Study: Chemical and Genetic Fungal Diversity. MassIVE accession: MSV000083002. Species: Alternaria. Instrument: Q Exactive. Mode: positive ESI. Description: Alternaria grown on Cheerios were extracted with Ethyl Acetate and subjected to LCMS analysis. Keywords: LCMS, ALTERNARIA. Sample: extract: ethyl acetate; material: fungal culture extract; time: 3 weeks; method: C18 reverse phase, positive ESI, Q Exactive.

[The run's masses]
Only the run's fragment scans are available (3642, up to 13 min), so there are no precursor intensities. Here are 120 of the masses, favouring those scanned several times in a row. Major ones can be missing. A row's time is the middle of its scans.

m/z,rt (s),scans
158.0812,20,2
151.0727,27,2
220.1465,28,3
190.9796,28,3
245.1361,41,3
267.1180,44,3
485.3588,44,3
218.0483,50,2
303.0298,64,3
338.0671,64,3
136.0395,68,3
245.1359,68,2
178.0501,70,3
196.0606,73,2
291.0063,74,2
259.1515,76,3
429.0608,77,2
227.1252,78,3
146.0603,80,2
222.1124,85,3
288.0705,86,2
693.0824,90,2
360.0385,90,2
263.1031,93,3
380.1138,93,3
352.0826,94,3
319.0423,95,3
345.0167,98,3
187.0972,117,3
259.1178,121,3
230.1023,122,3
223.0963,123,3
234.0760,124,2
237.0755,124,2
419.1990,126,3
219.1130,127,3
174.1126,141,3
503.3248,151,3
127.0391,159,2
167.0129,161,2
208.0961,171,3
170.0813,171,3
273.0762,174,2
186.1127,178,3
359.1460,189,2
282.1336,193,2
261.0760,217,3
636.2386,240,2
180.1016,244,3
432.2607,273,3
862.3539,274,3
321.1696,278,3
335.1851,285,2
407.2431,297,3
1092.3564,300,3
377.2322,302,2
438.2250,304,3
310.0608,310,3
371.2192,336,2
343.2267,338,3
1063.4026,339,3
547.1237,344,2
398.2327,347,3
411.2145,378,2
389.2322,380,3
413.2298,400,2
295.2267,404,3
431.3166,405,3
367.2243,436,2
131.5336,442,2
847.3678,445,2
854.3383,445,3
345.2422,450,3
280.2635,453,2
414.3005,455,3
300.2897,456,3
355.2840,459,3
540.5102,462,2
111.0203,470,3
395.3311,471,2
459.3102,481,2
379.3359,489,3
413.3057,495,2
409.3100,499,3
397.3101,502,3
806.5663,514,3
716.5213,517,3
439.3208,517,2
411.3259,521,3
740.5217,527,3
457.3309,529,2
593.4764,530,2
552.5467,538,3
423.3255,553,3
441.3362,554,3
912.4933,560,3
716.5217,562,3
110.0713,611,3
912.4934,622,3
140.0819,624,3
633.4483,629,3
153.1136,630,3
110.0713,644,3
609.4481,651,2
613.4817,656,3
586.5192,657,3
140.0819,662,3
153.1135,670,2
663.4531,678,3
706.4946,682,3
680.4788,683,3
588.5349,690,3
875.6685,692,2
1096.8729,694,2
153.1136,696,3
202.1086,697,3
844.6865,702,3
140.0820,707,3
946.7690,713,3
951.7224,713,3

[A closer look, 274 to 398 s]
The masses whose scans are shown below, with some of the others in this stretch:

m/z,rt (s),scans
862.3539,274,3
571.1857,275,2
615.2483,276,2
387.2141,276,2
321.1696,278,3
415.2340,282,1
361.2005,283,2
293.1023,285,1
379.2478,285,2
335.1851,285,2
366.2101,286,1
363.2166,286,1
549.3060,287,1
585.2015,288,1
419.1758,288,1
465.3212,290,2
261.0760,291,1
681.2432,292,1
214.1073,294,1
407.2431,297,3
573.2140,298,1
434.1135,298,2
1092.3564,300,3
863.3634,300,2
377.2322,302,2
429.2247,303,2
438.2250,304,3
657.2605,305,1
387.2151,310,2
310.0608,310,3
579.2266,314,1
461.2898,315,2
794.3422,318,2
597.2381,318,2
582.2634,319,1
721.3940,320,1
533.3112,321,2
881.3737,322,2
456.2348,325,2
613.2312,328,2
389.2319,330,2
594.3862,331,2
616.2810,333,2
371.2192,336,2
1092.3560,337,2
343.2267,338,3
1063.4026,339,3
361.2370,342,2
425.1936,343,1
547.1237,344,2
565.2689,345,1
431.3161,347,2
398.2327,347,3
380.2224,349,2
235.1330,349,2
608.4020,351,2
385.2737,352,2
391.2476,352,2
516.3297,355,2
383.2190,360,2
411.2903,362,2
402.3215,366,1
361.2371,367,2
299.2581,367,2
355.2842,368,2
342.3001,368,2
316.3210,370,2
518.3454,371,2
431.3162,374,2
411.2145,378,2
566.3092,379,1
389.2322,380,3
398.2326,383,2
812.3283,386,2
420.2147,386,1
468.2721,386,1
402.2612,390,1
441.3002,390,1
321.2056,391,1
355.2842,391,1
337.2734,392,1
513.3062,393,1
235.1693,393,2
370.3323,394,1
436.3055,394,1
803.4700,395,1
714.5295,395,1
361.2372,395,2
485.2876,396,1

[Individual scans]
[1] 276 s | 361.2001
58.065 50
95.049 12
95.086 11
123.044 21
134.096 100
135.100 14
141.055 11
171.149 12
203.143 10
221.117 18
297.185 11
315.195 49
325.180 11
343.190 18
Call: Composition C21H29O5+; not identified further. Some main peaks are unassigned, so the spectrum may be mixed.

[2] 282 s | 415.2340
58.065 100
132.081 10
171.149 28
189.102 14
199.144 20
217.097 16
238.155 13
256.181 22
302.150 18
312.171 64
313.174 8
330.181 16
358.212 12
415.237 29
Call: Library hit: Tentoxin; C22H30N4O4; [M+H]+; CC(C)CC1NC(=O)C(C)N(C)C(=O)CNC(=O)C(=Cc2ccccc2)N(C)C1=O. No standard was run, so an isomer is possible.
Fragment ions:
58.065 = C3H8N+
132.081 = C9H10N+
171.149 = C9H19N2O+
189.102 = C11H13N2O+
199.144 = C10H19N2O2+
217.097 = C12H13N2O2+
238.155 = C12H20N3O2+
256.181 = C16H22N3+
302.150 = C16H20N3O3+
312.171 = C18H22N3O2+
330.181 = C18H24N3O3+ (C4H7NO lost)
358.212 = C20H28N3O3+ (C2H3NO lost)
415.237 = C22H31N4O4+ (precursor)

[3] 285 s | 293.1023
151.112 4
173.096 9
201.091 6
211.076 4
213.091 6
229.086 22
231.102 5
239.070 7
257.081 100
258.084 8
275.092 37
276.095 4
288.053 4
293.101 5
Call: [M+H]+ of C15H16O6. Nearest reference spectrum Altenuene, COc1cc(O)c2c(c1)C1=CC(O)C(O)CC1(C)OC2=O; the fit is partial, so an isomer is as likely.
Fragment ions:
201.091 = C13H13O2+ (C2H4O4 lost)
211.076 = C14H11O2+
213.091 = C14H13O2+ (CH4O4 lost)
229.086 = C14H13O3+ (CH2O2 + H2O lost)
231.102 = C14H15O3+ (CH2O3 lost)
239.070 = C15H11O3+ (3 H2O lost)
257.081 = C15H13O4+ (2 H2O lost)
275.092 = C15H15O5+ (H2O lost)
293.101 = C15H17O6+ (precursor)

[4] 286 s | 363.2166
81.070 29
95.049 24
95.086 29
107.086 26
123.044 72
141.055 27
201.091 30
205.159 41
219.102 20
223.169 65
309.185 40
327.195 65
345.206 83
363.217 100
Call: Composition C21H31O5+; not identified further. Class: Prenol lipids.
Fragment ions:
81.070 = C6H9+
95.049 = C6H7O+
95.086 = C7H11+
107.086 = C8H11+
123.044 = C7H7O2+
141.055 = C7H9O3+
201.091 = C13H13O2+
205.159 = C14H21O+
219.102 = C13H15O3+
223.169 = C14H23O2+
309.185 = C21H25O2+ (3 H2O lost)
327.195 = C21H27O3+ (2 H2O lost)
345.206 = C21H29O4+ (H2O lost)
363.217 = C21H31O5+ (precursor)

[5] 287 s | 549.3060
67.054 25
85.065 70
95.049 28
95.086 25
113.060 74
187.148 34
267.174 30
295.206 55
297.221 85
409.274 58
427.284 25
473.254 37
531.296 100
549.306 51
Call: Composition C30H45O9+; not identified further.
Fragment ions:
67.054 = C5H7+
85.065 = C5H9O+
95.049 = C6H7O+
95.086 = C7H11+
113.060 = C6H9O2+
187.148 = C14H19+
267.174 = C19H23O+
295.206 = C21H27O+
297.221 = C21H29O+
409.274 = C27H37O3+
427.284 = C27H39O4+
473.254 = C27H37O7+ (C3H8O2 lost)
531.296 = C30H43O8+ (H2O lost)
549.306 = C30H45O9+ (precursor)

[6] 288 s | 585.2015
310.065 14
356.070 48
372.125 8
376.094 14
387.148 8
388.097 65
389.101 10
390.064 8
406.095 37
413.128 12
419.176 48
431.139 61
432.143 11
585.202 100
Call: Best formula C26H26F2N8O6 as [M+H]+; not identified further.

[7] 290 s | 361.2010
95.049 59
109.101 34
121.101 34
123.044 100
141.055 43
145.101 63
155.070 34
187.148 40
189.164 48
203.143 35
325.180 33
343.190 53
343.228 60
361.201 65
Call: Composition C21H29O5+; not identified further.
Fragment ions:
95.049 = C6H7O+
109.101 = C8H13+
121.101 = C9H13+
123.044 = C7H7O2+
141.055 = C7H9O3+
145.101 = C11H13+
155.070 = C8H11O3+
187.148 = C14H19+
189.164 = C14H21+
203.143 = C14H19O+
325.180 = C21H25O3+ (2 H2O lost)
343.190 = C21H27O4+ (H2O lost)
361.201 = C21H29O5+ (precursor)

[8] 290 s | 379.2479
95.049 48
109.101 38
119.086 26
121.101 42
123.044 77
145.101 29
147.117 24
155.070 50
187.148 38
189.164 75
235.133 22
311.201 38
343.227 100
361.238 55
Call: Composition C22H35O5+; not identified further.
Fragment ions:
95.049 = C6H7O+
109.101 = C8H13+
119.086 = C9H11+
121.101 = C9H13+
123.044 = C7H7O2+
145.101 = C11H13+
147.117 = C11H15+
155.070 = C8H11O3+
187.148 = C14H19+
189.164 = C14H21+
235.133 = C14H19O3+
311.201 = C21H27O2+
343.227 = C22H31O3+ (2 H2O lost)
361.238 = C22H33O4+ (H2O lost)

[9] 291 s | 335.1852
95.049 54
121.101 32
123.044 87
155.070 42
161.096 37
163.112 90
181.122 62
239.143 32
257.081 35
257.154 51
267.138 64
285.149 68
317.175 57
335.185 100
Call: Composition C19H27O5+; not identified further.
Fragment ions:
95.049 = C6H7O+
121.101 = C9H13+
123.044 = C7H7O2+
155.070 = C8H11O3+
161.096 = C11H13O+
163.112 = C11H15O+
181.122 = C11H17O2+
239.143 = C17H19O+
257.154 = C17H21O2+ (C2H6O3 lost)
267.138 = C18H19O2+
285.149 = C18H21O3+
317.175 = C19H25O4+ (H2O lost)
335.185 = C19H27O5+ (precursor)

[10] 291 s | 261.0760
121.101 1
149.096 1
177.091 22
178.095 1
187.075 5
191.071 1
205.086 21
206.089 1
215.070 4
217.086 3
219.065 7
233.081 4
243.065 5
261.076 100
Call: Ion C14H13O5+, likely [M+H]+ of C14H12O5; structure open.
Fragment ions:
177.091 = C11H13O2+ (C3O3 lost)
187.075 = C12H11O2+ (C2H2O3 lost)
191.071 = C11H11O3+ (C3H2O2 lost)
205.086 = C12H13O3+ (C2O2 lost)
215.070 = C13H11O3+ (CH2O2 lost)
217.086 = C13H13O3+ (CO2 lost)
219.065 = C12H11O4+ (C2H2O lost)
233.081 = C13H13O4+ (CO lost)
243.065 = C14H11O4+ (H2O lost)
261.076 = C14H13O5+ (precursor)
Candidates for C14H12O5 [M+H]+, with the chance of each:
0.06 COc1cc(O)c2c(=O)oc3c(c2c1)C(=O)CC3C
0.06 1-deoxyrubralactone, COc1cc(O)c2c(=O)oc3c(c2c1)C(C)CC3=O
0.04 6-hydroxy-2,3,8-trimethyl-4-oxochromene-5,7-dicarbaldehyde, Cc1oc2c(C)c(C=O)c(O)c(C=O)c2c(=O)c1C
0.84 something else

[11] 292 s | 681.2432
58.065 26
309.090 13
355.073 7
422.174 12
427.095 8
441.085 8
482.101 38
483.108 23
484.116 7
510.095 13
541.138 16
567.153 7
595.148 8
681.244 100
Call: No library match. Formula: undetermined. Low-mass fragments fit 58.065 C3H8N+.

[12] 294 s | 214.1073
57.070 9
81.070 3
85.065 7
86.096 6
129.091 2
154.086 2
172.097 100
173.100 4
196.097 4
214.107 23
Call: Composition C10H16NO4+; not identified further.
Fragment ions:
57.070 = C4H9+
85.065 = C5H9O+
86.096 = C5H12N+
172.097 = C8H14NO3+ (C2H2O lost)
214.107 = C10H16NO4+ (precursor)

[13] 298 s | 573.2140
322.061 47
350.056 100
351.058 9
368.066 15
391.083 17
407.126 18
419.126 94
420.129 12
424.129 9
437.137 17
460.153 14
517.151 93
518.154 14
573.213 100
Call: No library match. Formula candidates: C29H32F3N4O3S+, score 0.24. Precursor loses C4H8 to 517.151.

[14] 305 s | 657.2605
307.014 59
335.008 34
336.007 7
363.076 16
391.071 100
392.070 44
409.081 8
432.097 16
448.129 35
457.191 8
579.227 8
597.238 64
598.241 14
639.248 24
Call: Formula only (level 4): C30H34F2N8O7, [M+H]+.
Fragment ions:
448.129 = C27H18N3O4+
597.238 = C28H31F2N8O5+ (C2H4O2 lost)
639.248 = C30H33F2N8O6+ (H2O lost)

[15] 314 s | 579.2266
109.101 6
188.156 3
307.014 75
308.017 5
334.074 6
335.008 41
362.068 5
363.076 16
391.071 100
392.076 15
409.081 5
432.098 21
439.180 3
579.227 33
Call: Precursor ion composition C28H29F2N8O4+; no structure assigned.
Fragment ions:
109.101 = C8H13+
409.081 = C17H10FN8O4+
432.098 = C21H13FN6O4+•
579.227 = C28H29F2N8O4+ (precursor)

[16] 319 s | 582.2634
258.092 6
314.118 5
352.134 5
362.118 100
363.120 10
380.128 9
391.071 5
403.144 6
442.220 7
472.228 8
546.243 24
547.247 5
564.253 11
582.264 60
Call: Formula only (level 4): ion C29H34F2N7O4+; adduct uncertain.
Fragment ions:
472.228 = C23H28F2N7O2+
546.243 = C29H30F2N7O2+ (2 H2O lost)
564.253 = C29H32F2N7O3+ (H2O lost)
582.264 = C29H34F2N7O4+ (precursor)

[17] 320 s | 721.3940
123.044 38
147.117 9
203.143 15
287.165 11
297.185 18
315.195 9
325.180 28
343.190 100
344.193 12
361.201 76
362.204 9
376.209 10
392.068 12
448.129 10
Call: Composition C42H57O10+; not identified further.
Fragment ions:
123.044 = C7H7O2+
147.117 = C11H15+
203.143 = C14H19O+
287.165 = C18H23O3+
297.185 = C20H25O2+
315.195 = C20H27O3+
325.180 = C21H25O3+
343.190 = C21H27O4+
361.201 = C21H29O5+

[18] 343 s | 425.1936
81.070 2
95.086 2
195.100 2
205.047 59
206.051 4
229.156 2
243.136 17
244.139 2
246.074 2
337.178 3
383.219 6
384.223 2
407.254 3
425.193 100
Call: Ion C23H30NaO6+, likely [M+Na]+ of C23H30O6; structure open.
Fragment ions:
205.047 = C9H10NaO4+
243.136 = C14H20NaO2+
337.178 = C20H26NaO3+ (C3H4O3 lost)
425.193 = C23H30NaO6+ (precursor)

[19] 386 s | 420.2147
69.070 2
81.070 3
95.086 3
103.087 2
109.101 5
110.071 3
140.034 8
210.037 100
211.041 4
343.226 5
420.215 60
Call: Ion formula probably C24H31NNaO4+. May be an in-source fragment. Some main peaks are unassigned, so the spectrum may be mixed.

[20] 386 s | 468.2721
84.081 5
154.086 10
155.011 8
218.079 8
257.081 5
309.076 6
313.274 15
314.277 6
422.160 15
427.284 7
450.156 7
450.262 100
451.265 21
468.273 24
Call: Ion C26H39NNaO5+, likely [M+Na]+ of C26H39NO5; structure open.
Fragment ions:
84.081 = C5H10N+
154.086 = C8H12NO2+
218.079 = C10H13NNaO3+
257.081 = C15H13O4+
450.262 = C26H37NNaO4+ (H2O lost)
468.273 = C26H39NNaO5+ (precursor)

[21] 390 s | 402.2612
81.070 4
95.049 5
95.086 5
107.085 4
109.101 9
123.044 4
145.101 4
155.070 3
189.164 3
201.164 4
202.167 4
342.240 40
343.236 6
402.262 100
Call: Composition C22H37NNaO4+; not identified further. Another ion of the same compound would help confirm this.
Fragment ions:
81.070 = C6H9+
95.049 = C6H7O+
95.086 = C7H11+
107.085 = C8H11+
109.101 = C8H13+
123.044 = C7H7O2+
145.101 = C11H13+
155.070 = C8H11O3+
189.164 = C14H21+
201.164 = C15H21+
342.240 = C20H33NNaO2+ (C2H4O2 lost)
402.262 = C22H37NNaO4+ (precursor)

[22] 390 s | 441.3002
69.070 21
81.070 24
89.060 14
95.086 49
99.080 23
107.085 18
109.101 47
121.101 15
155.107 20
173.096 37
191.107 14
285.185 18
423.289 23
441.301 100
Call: Ion C28H41O4+, likely [M+H]+ of C28H40O4; structure open.
Fragment ions:
69.070 = C5H9+
81.070 = C6H9+
95.086 = C7H11+
99.080 = C6H11O+
107.085 = C8H11+
109.101 = C8H13+
121.101 = C9H13+
155.107 = C9H15O2+
173.096 = C12H13O+
191.107 = C12H15O2+
285.185 = C19H25O2+
423.289 = C28H39O3+ (H2O lost)
441.301 = C28H41O4+ (precursor)

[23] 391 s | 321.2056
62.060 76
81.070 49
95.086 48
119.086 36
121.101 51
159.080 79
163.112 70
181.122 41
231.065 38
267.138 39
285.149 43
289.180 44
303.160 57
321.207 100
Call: Tentatively the lipid FA 18:5;O2 methyl ester (C19H28O4, [M+H]+). This scan alone may not settle the call.
Fragment ions:
81.070 = C6H9+
95.086 = C7H11+
119.086 = C9H11+
121.101 = C9H13+
159.080 = C11H11O+
163.112 = C11H15O+
181.122 = C11H17O2+
289.180 = C18H25O3+ (CH4O lost)
321.207 = C19H29O4+ (precursor)

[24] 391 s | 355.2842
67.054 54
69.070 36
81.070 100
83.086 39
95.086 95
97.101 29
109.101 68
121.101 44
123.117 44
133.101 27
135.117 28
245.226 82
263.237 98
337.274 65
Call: Ion C21H39O4+, likely [M+H]+ of C21H38O4; structure open.
Fragment ions:
67.054 = C5H7+
69.070 = C5H9+
81.070 = C6H9+
83.086 = C6H11+
95.086 = C7H11+
97.101 = C7H13+
109.101 = C8H13+
121.101 = C9H13+
123.117 = C9H15+
133.101 = C10H13+
135.117 = C10H15+
245.226 = C18H29+
263.237 = C18H31O+ (C3H8O3 lost)
337.274 = C21H37O3+ (H2O lost)

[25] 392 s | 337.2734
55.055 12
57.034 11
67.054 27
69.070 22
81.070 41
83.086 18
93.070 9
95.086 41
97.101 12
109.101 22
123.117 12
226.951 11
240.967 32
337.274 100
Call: Tentatively the lipid MG 18:2 (C21H38O4, [M+H-H2O]+).
Fragment ions:
55.055 = C4H7+
57.034 = C3H5O+
67.054 = C5H7+
69.070 = C5H9+
81.070 = C6H9+
83.086 = C6H11+
93.070 = C7H9+
95.086 = C7H11+
97.101 = C7H13+
109.101 = C8H13+
123.117 = C9H15+
337.274 = C21H37O3+ (precursor)

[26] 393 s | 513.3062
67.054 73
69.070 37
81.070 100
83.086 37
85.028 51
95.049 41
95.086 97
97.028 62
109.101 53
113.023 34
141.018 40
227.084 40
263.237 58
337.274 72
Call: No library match. Formula candidates: C27H45O9+, score 0.83. Under C27H45O9+: fragment formulas: 337.274 C21H37O3+, 263.237 C18H31O+, 141.018 C6H5O4+, 113.023 C5H5O3+, 109.101 C8H13+, 97.028 C5H5O2+, 95.086 C7H11+, 95.049 C6H7O+, 85.028 C4H5O2+, 83.086 C6H11+, 81.070 C6H9+, 69.070 C5H9+, 67.054 C5H7+. Precursor loses C6H8O6 to 337.274.

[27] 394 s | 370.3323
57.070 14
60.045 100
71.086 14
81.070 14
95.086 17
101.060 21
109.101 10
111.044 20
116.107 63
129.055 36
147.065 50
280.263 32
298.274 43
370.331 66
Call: Probably Cer 22:1;O2, C22H43NO3, as [M+H]+.
Fragment ions:
57.070 = C4H9+
60.045 = C2H6NO+
71.086 = C5H11+
81.070 = C6H9+
95.086 = C7H11+
101.060 = C5H9O2+
109.101 = C8H13+
111.044 = C6H7O2+
116.107 = C6H14NO+
129.055 = C6H9O3+
280.263 = C18H34NO+ (C4H10O2 lost)
298.274 = C18H36NO2+ (C4H8O lost)
370.331 = C22H44NO3+ (precursor)

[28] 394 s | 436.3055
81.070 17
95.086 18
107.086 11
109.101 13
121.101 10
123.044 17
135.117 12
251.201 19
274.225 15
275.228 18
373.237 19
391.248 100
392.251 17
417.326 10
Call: Ion C25H42NO5+, likely [M+NH4]+ of C25H38O5; structure open.
Fragment ions:
81.070 = C6H9+
95.086 = C7H11+
107.086 = C8H11+
109.101 = C8H13+
121.101 = C9H13+
123.044 = C7H7O2+
135.117 = C10H15+
251.201 = C16H27O2+
373.237 = C23H33O4+
391.248 = C23H35O5+ (C2H7N lost)

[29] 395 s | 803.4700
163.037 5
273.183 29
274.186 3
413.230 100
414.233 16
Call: Ion formula probably C46H68NaO10+.
Fragment ions:
163.037 = C7H8NaO3+
273.183 = C16H26NaO2+
413.230 = C23H34NaO5+

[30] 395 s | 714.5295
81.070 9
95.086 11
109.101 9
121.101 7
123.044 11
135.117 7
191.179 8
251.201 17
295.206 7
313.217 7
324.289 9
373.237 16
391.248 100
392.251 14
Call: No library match. Formula candidates: C43H72NO7+, score 0.72. The first would be C43H71NO7 as [M+H]+. Under C43H72NO7+: fragment formulas: 391.248 C23H35O5+, 373.237 C23H33O4+, 324.289 C20H38NO2+, 313.217 C21H29O2+, 295.206 C21H27O+, 251.201 C16H27O2+, 191.179 C14H23+, 135.117 C10H15+, 123.044 C7H7O2+, 121.101 C9H13+, 109.101 C8H13+, 95.086 C7H11+, 81.070 C6H9+.

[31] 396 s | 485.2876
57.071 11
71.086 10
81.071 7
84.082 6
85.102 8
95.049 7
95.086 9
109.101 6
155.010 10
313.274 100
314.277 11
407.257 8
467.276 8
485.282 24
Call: Probably LPG 16:0, C22H45O9P, as [M+H]+.
Fragment ions:
71.086 = C5H11+
81.071 = C6H9+
85.102 = C6H13+
95.049 = C6H7O+
95.086 = C7H11+
109.101 = C8H13+
155.010 = C3H8O5P+
313.274 = C19H37O3+
407.257 = C20H40O6P+ (C2H6O3 lost)
467.276 = C22H44O8P+ (H2O lost)
485.282 = C22H46O9P+ (precursor)

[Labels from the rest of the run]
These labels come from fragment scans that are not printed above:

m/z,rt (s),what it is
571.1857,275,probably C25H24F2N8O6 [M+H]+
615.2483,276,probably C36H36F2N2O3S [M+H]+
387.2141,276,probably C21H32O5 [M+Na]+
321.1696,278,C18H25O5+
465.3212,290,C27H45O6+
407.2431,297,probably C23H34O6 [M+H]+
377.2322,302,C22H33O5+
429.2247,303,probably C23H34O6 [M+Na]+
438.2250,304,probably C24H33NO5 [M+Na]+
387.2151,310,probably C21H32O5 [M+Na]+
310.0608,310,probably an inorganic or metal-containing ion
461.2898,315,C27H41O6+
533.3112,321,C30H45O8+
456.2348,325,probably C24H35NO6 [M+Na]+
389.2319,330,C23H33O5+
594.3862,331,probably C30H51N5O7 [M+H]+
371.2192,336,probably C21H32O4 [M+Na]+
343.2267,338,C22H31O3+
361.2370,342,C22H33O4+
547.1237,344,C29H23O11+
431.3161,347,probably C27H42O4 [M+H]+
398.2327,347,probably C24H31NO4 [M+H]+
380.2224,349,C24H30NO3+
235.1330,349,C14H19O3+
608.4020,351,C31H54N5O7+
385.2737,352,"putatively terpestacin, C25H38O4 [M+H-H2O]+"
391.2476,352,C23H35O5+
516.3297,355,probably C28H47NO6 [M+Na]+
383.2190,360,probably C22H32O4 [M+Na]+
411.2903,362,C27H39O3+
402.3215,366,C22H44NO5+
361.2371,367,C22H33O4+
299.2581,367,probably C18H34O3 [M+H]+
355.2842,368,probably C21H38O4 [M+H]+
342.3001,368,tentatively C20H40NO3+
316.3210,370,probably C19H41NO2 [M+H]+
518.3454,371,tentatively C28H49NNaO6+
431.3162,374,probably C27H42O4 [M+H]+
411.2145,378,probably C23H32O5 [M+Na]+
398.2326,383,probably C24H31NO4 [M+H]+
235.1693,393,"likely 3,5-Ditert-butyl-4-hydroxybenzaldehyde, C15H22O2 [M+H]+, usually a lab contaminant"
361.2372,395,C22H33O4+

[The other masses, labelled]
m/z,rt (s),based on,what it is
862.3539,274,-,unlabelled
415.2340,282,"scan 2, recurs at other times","putatively Tentoxin or an isomer, C22H30N4O4 [M+H]+ (perhaps background, or a peak's tail)"
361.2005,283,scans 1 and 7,probably C21H29O5+ (the spectrum may be mixed)
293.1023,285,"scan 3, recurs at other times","tentatively Altenuene or an isomer, C15H16O6 [M+H]+ (perhaps background, or a peak's tail)"
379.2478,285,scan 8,C22H35O5+
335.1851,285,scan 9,C19H27O5+
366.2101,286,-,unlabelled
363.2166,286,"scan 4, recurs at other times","C21H31O5+ (perhaps background, or a peak's tail)"
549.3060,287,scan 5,C30H45O9+
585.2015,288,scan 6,probably C26H26F2N8O6 [M+H]+
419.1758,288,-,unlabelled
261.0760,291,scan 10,probably C14H12O5 [M+H]+
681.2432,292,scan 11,unlabelled
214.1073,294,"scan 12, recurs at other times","C10H16NO4+ (perhaps background, or a peak's tail)"
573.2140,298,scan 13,unlabelled
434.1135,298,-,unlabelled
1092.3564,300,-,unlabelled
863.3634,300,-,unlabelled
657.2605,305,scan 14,probably C30H34F2N8O7 [M+H]+
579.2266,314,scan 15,C28H29F2N8O4+
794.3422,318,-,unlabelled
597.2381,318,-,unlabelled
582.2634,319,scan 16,C29H34F2N7O4+
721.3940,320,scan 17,C42H57O10+
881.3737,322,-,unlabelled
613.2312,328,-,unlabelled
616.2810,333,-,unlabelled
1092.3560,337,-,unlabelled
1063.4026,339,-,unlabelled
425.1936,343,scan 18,probably C23H30O6 [M+Na]+
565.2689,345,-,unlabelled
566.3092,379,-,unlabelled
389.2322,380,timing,probably [M+H]+ of the molecule that gives 411.2145 (C23H32O5)
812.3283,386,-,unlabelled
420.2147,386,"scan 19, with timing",probably [M+Na]+ of the molecule that gives 398.2326 (C24H31NO4)
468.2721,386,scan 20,probably C26H39NO5 [M+Na]+
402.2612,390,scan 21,probably C22H37NNaO4+
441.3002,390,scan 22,probably C28H40O4 [M+H]+
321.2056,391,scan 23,"tentatively FA 18:5;O2 methyl ester, C19H28O4 [M+H]+"
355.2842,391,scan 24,probably C21H38O4 [M+H]+
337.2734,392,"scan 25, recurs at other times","tentatively MG 18:2, C21H38O4 [M+H-H2O]+ (perhaps background, or a peak's tail)"
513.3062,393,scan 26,unlabelled
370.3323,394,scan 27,"likely Cer 22:1;O2, C22H43NO3 [M+H]+"
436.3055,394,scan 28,probably C25H38O5 [M+NH4]+
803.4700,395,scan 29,tentatively C46H68NaO10+
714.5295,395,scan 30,unlabelled
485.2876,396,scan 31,"likely LPG 16:0, C22H45O9P [M+H]+"

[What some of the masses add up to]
- At 378 s, 2 masses probably come from one molecule, C23H32O5: 411.2145 [M+Na]+ and 389.2322 [M+H]+.
- At 383 s, 2 masses probably come from one molecule, C24H31NO4: 398.2326 [M+H]+ and 420.2147 [M+Na]+.